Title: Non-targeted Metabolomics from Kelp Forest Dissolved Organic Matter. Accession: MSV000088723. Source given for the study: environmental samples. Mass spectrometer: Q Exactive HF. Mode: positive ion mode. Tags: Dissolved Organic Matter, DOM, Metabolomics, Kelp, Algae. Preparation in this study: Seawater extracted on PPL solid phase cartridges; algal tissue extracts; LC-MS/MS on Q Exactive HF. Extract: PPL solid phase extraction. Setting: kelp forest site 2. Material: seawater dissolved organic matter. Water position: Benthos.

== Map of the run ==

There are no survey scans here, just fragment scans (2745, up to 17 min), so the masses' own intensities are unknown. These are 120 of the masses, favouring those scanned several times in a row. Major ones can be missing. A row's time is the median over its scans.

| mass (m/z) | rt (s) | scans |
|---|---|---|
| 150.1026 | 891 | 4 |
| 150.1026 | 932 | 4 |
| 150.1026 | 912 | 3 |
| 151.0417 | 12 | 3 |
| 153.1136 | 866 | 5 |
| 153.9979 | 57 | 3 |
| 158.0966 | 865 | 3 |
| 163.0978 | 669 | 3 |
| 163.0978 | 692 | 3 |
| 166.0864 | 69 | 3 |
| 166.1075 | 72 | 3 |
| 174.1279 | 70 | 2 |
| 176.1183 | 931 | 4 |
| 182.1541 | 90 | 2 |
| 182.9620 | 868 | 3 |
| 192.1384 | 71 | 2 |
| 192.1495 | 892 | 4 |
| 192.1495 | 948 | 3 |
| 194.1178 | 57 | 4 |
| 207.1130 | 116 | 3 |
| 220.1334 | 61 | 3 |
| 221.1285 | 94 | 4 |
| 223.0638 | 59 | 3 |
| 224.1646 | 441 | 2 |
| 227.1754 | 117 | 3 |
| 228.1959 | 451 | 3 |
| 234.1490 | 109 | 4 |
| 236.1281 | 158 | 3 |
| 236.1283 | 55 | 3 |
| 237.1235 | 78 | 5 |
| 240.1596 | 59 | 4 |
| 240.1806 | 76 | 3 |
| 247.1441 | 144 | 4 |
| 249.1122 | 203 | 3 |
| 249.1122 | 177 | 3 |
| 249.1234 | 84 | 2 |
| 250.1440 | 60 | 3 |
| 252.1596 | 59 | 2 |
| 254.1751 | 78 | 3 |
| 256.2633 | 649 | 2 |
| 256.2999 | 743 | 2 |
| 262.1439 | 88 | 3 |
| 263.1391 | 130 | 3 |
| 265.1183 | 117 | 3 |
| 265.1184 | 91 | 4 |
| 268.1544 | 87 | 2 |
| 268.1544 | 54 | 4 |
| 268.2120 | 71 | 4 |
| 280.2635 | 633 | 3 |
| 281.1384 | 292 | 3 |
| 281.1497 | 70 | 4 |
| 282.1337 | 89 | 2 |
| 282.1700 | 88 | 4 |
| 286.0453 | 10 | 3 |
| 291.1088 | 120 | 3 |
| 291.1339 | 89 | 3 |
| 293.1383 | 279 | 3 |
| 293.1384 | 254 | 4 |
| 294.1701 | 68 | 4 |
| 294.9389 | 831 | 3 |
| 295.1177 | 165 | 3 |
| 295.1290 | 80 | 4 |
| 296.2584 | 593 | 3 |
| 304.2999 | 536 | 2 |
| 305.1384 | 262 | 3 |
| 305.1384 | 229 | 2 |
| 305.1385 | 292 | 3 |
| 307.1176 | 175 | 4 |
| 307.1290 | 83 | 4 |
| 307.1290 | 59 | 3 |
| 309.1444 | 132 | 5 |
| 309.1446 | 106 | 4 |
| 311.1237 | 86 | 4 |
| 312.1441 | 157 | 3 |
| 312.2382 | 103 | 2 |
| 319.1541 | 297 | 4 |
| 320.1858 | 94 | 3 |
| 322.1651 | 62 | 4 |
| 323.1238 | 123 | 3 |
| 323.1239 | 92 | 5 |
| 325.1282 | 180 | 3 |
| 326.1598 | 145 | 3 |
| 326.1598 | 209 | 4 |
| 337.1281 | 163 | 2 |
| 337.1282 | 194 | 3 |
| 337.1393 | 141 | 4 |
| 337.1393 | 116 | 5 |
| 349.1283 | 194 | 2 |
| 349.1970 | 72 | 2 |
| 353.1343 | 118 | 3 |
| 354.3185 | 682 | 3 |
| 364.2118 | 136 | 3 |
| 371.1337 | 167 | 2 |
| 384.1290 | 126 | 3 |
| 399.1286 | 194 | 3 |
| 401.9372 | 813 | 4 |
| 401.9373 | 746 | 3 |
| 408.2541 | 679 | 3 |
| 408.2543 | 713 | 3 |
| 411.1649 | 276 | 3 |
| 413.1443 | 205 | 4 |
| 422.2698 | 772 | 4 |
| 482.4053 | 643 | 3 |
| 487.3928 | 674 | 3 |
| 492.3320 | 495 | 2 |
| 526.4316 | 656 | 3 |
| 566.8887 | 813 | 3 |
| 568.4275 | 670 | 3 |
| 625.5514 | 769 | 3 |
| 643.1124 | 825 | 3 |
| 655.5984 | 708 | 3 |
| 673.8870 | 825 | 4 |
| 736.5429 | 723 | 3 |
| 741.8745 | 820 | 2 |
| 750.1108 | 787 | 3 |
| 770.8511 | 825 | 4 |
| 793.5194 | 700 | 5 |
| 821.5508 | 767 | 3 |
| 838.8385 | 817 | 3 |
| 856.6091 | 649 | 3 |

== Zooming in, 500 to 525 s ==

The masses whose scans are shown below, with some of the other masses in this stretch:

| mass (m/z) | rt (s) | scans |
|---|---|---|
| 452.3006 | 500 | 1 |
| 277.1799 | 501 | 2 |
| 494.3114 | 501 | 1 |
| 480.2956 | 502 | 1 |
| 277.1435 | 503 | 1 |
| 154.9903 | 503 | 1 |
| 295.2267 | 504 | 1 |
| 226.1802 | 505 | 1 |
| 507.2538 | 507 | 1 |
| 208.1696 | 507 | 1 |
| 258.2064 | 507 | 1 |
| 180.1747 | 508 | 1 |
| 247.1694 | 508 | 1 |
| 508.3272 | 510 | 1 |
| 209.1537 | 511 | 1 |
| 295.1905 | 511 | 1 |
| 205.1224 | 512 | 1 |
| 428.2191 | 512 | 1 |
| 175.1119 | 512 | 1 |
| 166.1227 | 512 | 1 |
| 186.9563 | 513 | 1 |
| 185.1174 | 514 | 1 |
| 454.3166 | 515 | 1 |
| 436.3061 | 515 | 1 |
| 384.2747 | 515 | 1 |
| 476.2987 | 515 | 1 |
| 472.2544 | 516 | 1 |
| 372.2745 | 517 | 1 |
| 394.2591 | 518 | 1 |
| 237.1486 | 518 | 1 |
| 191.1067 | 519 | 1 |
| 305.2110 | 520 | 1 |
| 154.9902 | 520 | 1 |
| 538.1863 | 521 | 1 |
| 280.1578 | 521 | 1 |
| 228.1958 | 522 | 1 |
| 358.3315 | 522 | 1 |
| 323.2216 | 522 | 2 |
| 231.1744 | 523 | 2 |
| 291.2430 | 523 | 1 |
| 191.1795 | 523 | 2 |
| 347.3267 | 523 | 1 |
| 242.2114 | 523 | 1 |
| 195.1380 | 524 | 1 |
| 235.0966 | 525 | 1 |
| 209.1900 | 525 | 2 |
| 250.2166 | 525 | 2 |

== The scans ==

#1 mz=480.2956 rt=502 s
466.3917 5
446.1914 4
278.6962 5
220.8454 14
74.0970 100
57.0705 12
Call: Best ion formula, uncertain: C26H42NO7+.
Annotated peaks: 57.0705: C4H9+; 74.0970: C4H12N+

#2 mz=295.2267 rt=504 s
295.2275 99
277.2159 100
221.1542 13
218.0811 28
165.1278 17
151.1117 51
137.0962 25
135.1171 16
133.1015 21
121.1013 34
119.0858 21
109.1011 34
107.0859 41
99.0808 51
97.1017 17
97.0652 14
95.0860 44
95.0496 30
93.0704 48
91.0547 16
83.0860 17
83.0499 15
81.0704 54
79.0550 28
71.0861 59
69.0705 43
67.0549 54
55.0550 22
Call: The ion is C18H31O3+.
Annotated peaks: 55.0550: C4H7+; 67.0549: C5H7+; 69.0705: C5H9+; 71.0861: C5H11+; 79.0550: C6H7+; 81.0704: C6H9+; 83.0499: C5H7O+; 83.0860: C6H11+; 91.0547: C7H7+; 93.0704: C7H9+; 95.0496: C6H7O+; 95.0860: C7H11+; 97.0652: C6H9O+; 97.1017: C7H13+; 99.0808: C6H11O+; 107.0859: C8H11+; 109.1011: C8H13+; 119.0858: C9H11+; 121.1013: C9H13+; 133.1015: C10H13+; 135.1171: C10H15+; 137.0962: C9H13O+; 151.1117: C10H15O+; 165.1278: C11H17O+; 221.1542: C14H21O2+ (C4H10O lost); 295.2275: C18H31O3+ precursor

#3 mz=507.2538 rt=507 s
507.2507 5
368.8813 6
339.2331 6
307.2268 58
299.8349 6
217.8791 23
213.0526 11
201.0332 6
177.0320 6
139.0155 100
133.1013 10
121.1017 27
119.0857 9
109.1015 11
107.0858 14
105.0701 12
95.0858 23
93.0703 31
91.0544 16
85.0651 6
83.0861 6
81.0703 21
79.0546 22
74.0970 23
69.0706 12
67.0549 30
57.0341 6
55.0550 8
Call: Small ions: 133.1013 C10H13+, 121.1017 C9H13+, 119.0857 C9H11+, 109.1015 C8H13+, 107.0858 C8H11+, 105.0701 C8H9+, 95.0858 C7H11+, 93.0703 C7H9+, 91.0544 C7H7+, 85.0651 C5H9O+, 83.0861 C6H11+, 81.0703 C6H9+, 79.0546 C6H7+, 74.0970 C4H12N+, 67.0549 C5H7+, 57.0341 C3H5O+. Formula: undetermined. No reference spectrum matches.

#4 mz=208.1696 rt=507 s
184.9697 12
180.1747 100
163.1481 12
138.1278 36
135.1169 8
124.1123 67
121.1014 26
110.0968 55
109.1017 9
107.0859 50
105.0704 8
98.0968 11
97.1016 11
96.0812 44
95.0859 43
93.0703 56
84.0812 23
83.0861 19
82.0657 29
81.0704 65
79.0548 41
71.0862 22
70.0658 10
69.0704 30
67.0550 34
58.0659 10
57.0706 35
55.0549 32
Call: The ion is C13H22NO+.
Annotated peaks: 55.0549: C4H7+; 57.0706: C4H9+; 58.0659: C3H8N+; 67.0550: C5H7+; 69.0704: C5H9+; 70.0658: C4H8N+; 71.0862: C5H11+; 79.0548: C6H7+; 81.0704: C6H9+; 82.0657: C5H8N+; 83.0861: C6H11+; 84.0812: C5H10N+; 93.0703: C7H9+; 95.0859: C7H11+; 96.0812: C6H10N+; 97.1016: C7H13+; 98.0968: C6H12N+; 105.0704: C8H9+; 107.0859: C8H11+; 109.1017: C8H13+ (C5H9NO lost); 110.0968: C7H12N+ (C6H10O lost); 121.1014: C9H13+ (C4H9NO lost); 124.1123: C8H14N+ (C5H8O lost); 135.1169: C10H15+ (C3H7NO lost); 138.1278: C9H16N+ (C4H6O lost); 163.1481: C12H19+ (CH3NO lost); 180.1747: C12H22N+ (CO lost)

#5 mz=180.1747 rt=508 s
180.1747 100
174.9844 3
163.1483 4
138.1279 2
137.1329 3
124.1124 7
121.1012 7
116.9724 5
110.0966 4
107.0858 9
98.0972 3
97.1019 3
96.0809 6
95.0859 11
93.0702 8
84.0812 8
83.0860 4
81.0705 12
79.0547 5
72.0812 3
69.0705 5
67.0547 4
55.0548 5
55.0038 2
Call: The ion is C12H22N+.
Annotated peaks: 55.0548: C4H7+; 67.0547: C5H7+; 69.0705: C5H9+; 72.0812: C4H10N+; 79.0547: C6H7+; 81.0705: C6H9+ (C6H13N lost); 83.0860: C6H11+ (C6H11N lost); 84.0812: C5H10N+ (C7H12 lost); 93.0702: C7H9+ (C5H13N lost); 95.0859: C7H11+ (C5H11N lost); 96.0809: C6H10N+ (C6H12 lost); 97.1019: C7H13+ (C5H9N lost); 98.0972: C6H12N+ (C6H10 lost); 107.0858: C8H11+ (C4H11N lost); 110.0966: C7H12N+ (C5H10 lost); 121.1012: C9H13+ (C3H9N lost); 124.1124: C8H14N+ (C4H8 lost); 137.1329: C10H17+ (C2H5N lost); 138.1279: C9H16N+ (C3H6 lost); 163.1483: C12H19+ (NH3 lost); 180.1747: C12H22N+ precursor

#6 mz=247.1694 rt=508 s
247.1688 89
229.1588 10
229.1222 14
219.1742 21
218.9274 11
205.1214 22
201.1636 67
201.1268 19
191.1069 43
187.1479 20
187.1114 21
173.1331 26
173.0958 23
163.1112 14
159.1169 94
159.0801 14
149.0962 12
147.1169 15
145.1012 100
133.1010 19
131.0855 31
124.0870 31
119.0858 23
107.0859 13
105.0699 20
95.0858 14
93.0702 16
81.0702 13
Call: The ion is C16H23O2+.
Annotated peaks: 81.0702: C6H9+; 93.0702: C7H9+; 95.0858: C7H11+; 105.0699: C8H9+; 107.0859: C8H11+; 119.0858: C9H11+; 131.0855: C10H11+; 133.1010: C10H13+; 145.1012: C11H13+; 147.1169: C11H15+; 149.0962: C10H13O+ (C6H10O lost); 159.0801: C11H11O+ (C5H12O lost); 159.1169: C12H15+ (C4H8O2 lost); 173.0958: C12H13O+ (C4H10O lost); 173.1331: C13H17+ (C3H6O2 lost); 187.1114: C13H15O+ (C3H8O lost); 187.1479: C14H19+ (C2H4O2 lost); 191.1069: C12H15O2+ (C4H8 lost); 201.1636: C15H21+ (CH2O2 lost); 219.1742: C15H23O+ (CO lost); 229.1588: C16H21O+ (H2O lost); 247.1688: C16H23O2+ precursor

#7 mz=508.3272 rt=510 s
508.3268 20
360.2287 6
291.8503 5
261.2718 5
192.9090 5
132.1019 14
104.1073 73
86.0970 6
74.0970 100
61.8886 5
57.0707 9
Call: Best ion formula, uncertain: C28H46NO7+. This spectrum alone may not be enough to confirm it.
Annotated peaks: 57.0707: C4H9+; 74.0970: C4H12N+; 86.0970: C5H12N+; 104.1073: C5H14NO+; 132.1019: C6H14NO2+; 508.3268: C28H46NO7+ precursor

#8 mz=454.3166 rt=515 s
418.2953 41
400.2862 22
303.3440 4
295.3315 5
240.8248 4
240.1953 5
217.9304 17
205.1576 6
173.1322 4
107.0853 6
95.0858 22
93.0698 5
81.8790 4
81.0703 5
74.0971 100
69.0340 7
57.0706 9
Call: The ion is C25H44NO6+.
Annotated peaks: 57.0706: C4H9+; 69.0340: C4H5O+; 74.0971: C4H12N+; 81.0703: C6H9+; 93.0698: C7H9+; 95.0858: C7H11+; 107.0853: C8H11+; 400.2862: C25H38NO3+ (3 H2O lost); 418.2953: C25H40NO4+ (2 H2O lost)

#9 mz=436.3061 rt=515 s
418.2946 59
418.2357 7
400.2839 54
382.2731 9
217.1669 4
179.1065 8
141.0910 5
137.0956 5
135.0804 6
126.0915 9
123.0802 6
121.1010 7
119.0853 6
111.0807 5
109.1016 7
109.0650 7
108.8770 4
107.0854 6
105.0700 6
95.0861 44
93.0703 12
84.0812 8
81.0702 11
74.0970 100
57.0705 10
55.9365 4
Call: The ion is C25H42NO5+.
Annotated peaks: 57.0705: C4H9+; 74.0970: C4H12N+; 81.0702: C6H9+; 84.0812: C5H10N+; 93.0703: C7H9+; 95.0861: C7H11+; 105.0700: C8H9+; 107.0854: C8H11+; 109.0650: C7H9O+; 109.1016: C8H13+; 111.0807: C7H11O+; 119.0853: C9H11+; 121.1010: C9H13+; 123.0802: C8H11O+; 126.0915: C7H12NO+; 135.0804: C9H11O+; 137.0956: C9H13O+; 141.0910: C8H13O2+; 179.1065: C11H15O2+

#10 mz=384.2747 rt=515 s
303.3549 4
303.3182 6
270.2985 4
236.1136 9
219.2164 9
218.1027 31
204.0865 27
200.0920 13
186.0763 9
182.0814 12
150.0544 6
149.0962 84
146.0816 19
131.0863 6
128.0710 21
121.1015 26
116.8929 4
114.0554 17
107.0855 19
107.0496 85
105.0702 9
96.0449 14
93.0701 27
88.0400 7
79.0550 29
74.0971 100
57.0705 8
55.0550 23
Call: Best ion formula, uncertain: C21H38NO5+.
Annotated peaks: 55.0550: C4H7+; 57.0705: C4H9+; 74.0971: C4H12N+; 79.0550: C6H7+; 88.0400: C3H6NO2+; 93.0701: C7H9+; 96.0449: C5H6NO+; 105.0702: C8H9+; 107.0496: C7H7O+; 107.0855: C8H11+; 114.0554: C5H8NO2+; 121.1015: C9H13+; 128.0710: C6H10NO2+; 131.0863: C10H11+; 146.0816: C6H12NO3+; 149.0962: C10H13O+; 182.0814: C9H12NO3+; 186.0763: C8H12NO4+; 200.0920: C9H14NO4+; 204.0865: C8H14NO5+; 218.1027: C9H16NO5+

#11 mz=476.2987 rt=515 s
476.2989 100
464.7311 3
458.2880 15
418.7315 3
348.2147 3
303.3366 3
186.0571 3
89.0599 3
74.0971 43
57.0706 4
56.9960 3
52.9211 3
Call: The ion is C25H43NNaO6+. This ion alone may not settle the call.
Annotated peaks: 57.0706: C4H9+; 74.0971: C4H12N+; 348.2147: C18H31NNaO4+; 458.2880: C25H41NNaO5+ (H2O lost); 476.2989: C25H43NNaO6+ precursor

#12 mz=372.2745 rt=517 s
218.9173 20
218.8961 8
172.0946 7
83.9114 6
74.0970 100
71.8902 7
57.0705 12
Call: The ion is C20H38NO5+.
Annotated peaks: 57.0705: C4H9+; 74.0970: C4H12N+

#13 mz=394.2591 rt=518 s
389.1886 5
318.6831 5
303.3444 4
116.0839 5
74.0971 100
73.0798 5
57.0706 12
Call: The ion is C22H36NO5+.
Annotated peaks: 57.0706: C4H9+; 74.0971: C4H12N+

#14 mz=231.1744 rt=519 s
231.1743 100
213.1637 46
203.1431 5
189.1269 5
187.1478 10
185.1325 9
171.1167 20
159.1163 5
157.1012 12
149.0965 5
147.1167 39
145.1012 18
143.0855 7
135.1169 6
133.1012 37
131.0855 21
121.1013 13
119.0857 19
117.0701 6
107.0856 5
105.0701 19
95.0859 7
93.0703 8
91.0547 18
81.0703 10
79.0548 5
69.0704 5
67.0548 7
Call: The ion is C16H23O+.
Annotated peaks: 67.0548: C5H7+; 69.0704: C5H9+; 79.0548: C6H7+; 81.0703: C6H9+; 91.0547: C7H7+; 93.0703: C7H9+; 95.0859: C7H11+; 105.0701: C8H9+; 107.0856: C8H11+; 117.0701: C9H9+; 119.0857: C9H11+; 121.1013: C9H13+; 131.0855: C10H11+; 133.1012: C10H13+ (C6H10O lost); 135.1169: C10H15+ (C6H8O lost); 143.0855: C11H11+ (C5H12O lost); 145.1012: C11H13+ (C5H10O lost); 147.1167: C11H15+ (C5H8O lost); 149.0965: C10H13O+ (C6H10 lost); 157.1012: C12H13+ (C4H10O lost); 171.1167: C13H15+ (C3H8O lost); 185.1325: C14H17+ (C2H6O lost); 187.1478: C14H19+ (C2H4O lost); 203.1431: C14H19O+ (C2H4 lost); 213.1637: C16H21+ (H2O lost); 231.1743: C16H23O+ precursor

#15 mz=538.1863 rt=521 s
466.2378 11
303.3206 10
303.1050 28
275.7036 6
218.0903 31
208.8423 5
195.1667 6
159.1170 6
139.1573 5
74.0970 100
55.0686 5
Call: Small ions: 159.1170 C12H15+, 74.0970 C4H12N+. Formula: undetermined. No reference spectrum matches.

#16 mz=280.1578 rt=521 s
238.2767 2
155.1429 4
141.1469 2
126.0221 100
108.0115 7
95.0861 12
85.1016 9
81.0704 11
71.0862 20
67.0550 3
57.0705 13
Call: Ion C12H26NO4S+, likely [M+H]+ of C12H25NO4S; structure open.
Annotated peaks: 57.0705: C4H9+; 71.0862: C5H11+; 81.0704: C6H9+; 85.1016: C6H13+; 95.0861: C7H11+; 108.0115: C2H6NO2S+; 126.0221: C2H8NO3S+; 155.1429: C10H19O+

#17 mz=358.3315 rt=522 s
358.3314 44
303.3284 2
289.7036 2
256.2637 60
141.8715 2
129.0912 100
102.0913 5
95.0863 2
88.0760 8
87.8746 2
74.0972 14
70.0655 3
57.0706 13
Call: Formula candidates: C21H44NO3+ 0.88. Top candidate: [M+H]+ of C21H43NO3. Under C21H44NO3+: peaks explained: 256.2637 C16H34NO+, 129.0912 C7H13O2+, 102.0913 C5H12NO+, 88.0760 C4H10NO+, 74.0972 C4H12N+, 57.0706 C4H9+. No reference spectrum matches.

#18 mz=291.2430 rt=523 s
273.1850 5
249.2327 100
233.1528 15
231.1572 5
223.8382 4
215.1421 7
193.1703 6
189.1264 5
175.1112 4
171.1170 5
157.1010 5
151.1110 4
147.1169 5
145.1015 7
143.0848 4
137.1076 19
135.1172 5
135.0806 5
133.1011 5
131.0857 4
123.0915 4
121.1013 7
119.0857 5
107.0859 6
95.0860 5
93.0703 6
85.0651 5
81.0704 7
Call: The ion is C18H31N2O+. This ion alone may not settle the call.
Annotated peaks: 81.0704: C6H9+; 85.0651: C5H9O+; 93.0703: C7H9+; 95.0860: C7H11+; 107.0859: C8H11+; 119.0857: C9H11+; 121.1013: C9H13+; 123.0915: C7H11N2+; 131.0857: C10H11+; 133.1011: C10H13+; 135.0806: C9H11O+; 135.1172: C10H15+; 137.1076: C8H13N2+; 145.1015: C11H13+; 147.1169: C11H15+; 157.1010: C12H13+; 193.1703: C12H21N2+ (C6H10O lost); 249.2327: C16H29N2+ (C2H2O lost)

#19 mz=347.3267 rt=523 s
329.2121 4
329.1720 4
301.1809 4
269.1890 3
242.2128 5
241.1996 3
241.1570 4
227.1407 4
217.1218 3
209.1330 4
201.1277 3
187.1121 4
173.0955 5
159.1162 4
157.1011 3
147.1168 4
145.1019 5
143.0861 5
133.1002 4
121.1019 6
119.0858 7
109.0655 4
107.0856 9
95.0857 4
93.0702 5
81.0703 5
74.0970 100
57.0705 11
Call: Best ion formula, uncertain: C19H43N2O3+.
Annotated peaks: 57.0705: C4H9+; 74.0970: C4H12N+; 81.0703: C6H9+; 93.0702: C7H9+; 107.0856: C8H11+; 109.0655: C7H9O+; 119.0858: C9H11+; 121.1019: C9H13+; 145.1019: C11H13+

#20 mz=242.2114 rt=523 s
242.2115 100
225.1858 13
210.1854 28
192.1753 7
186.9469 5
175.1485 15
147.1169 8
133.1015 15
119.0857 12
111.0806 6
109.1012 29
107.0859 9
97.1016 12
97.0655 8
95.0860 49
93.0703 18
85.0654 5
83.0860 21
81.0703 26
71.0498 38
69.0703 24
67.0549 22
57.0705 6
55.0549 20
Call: [M+H]+ of C14H27NO2; a weak lead is methyl (Z)-13-aminotridec-8-enoate, COC(=O)CCCCCCC=CCCCCN or something close to it.
Annotated peaks: 55.0549: C4H7+; 57.0705: C4H9+; 67.0549: C5H7+; 69.0703: C5H9+; 71.0498: C4H7O+; 81.0703: C6H9+; 83.0860: C6H11+; 85.0654: C5H9O+; 93.0703: C7H9+; 95.0860: C7H11+; 97.0655: C6H9O+; 97.1016: C7H13+; 107.0859: C8H11+; 109.1012: C8H13+; 111.0806: C7H11O+; 119.0857: C9H11+; 133.1015: C10H13+; 147.1169: C11H15+; 175.1485: C13H19+; 192.1753: C13H22N+; 210.1854: C13H24NO+ (CH4O lost); 225.1858: C14H25O2+ (NH3 lost); 242.2115: C14H28NO2+ precursor

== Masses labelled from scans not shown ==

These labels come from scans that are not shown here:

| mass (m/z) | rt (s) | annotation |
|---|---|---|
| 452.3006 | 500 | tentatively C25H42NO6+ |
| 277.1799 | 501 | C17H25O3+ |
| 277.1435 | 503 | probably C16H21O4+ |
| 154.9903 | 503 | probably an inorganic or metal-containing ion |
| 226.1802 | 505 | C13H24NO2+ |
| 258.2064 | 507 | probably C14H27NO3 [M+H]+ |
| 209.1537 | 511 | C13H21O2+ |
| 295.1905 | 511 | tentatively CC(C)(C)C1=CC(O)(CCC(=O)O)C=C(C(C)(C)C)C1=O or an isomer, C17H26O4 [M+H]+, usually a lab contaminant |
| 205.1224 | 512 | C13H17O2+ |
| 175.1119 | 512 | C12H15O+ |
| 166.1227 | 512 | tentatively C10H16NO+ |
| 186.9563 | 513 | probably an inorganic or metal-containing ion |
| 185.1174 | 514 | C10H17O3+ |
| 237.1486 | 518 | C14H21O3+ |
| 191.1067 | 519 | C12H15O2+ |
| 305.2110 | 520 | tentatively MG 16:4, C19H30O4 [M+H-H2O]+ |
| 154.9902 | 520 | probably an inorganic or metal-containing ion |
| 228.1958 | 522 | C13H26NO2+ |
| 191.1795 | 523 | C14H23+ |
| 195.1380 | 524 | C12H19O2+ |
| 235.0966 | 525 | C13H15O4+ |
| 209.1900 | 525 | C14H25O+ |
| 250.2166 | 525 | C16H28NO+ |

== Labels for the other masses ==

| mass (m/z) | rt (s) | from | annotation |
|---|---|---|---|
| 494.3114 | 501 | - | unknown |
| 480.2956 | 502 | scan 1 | tentatively C26H42NO7+ |
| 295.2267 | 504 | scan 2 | C18H31O3+ |
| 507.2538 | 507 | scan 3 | unknown |
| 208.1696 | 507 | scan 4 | C13H22NO+ |
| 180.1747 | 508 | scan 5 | C12H22N+ |
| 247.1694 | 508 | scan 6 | C16H23O2+ |
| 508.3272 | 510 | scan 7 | tentatively C28H46NO7+ |
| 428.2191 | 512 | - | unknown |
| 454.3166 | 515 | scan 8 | C25H44NO6+ |
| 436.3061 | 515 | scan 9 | C25H42NO5+ |
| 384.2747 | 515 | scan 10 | tentatively C21H38NO5+ |
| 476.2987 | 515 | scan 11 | probably C25H43NNaO6+ |
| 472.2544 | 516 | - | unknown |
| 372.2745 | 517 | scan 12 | C20H38NO5+ |
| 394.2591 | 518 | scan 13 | C22H36NO5+ |
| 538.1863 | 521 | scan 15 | unknown |
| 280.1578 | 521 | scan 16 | probably C12H25NO4S [M+H]+ |
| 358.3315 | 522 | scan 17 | unknown |
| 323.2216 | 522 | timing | probably [M+H]+ of the molecule that gives 305.2110 (tentatively MG 16:4) |
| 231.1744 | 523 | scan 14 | C16H23O+ |
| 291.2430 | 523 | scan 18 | probably C18H31N2O+ |
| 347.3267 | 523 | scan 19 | tentatively C19H43N2O3+ |
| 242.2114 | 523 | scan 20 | tentatively methyl (Z)-13-aminotridec-8-enoate or an isomer, C14H27NO2 [M+H]+ |

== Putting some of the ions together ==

- At 520 s, 2 masses probably come from one molecule, tentatively MG 16:4 (C19H30O4): 305.2110 [M+H-H2O]+ and 323.2216 [M+H]+.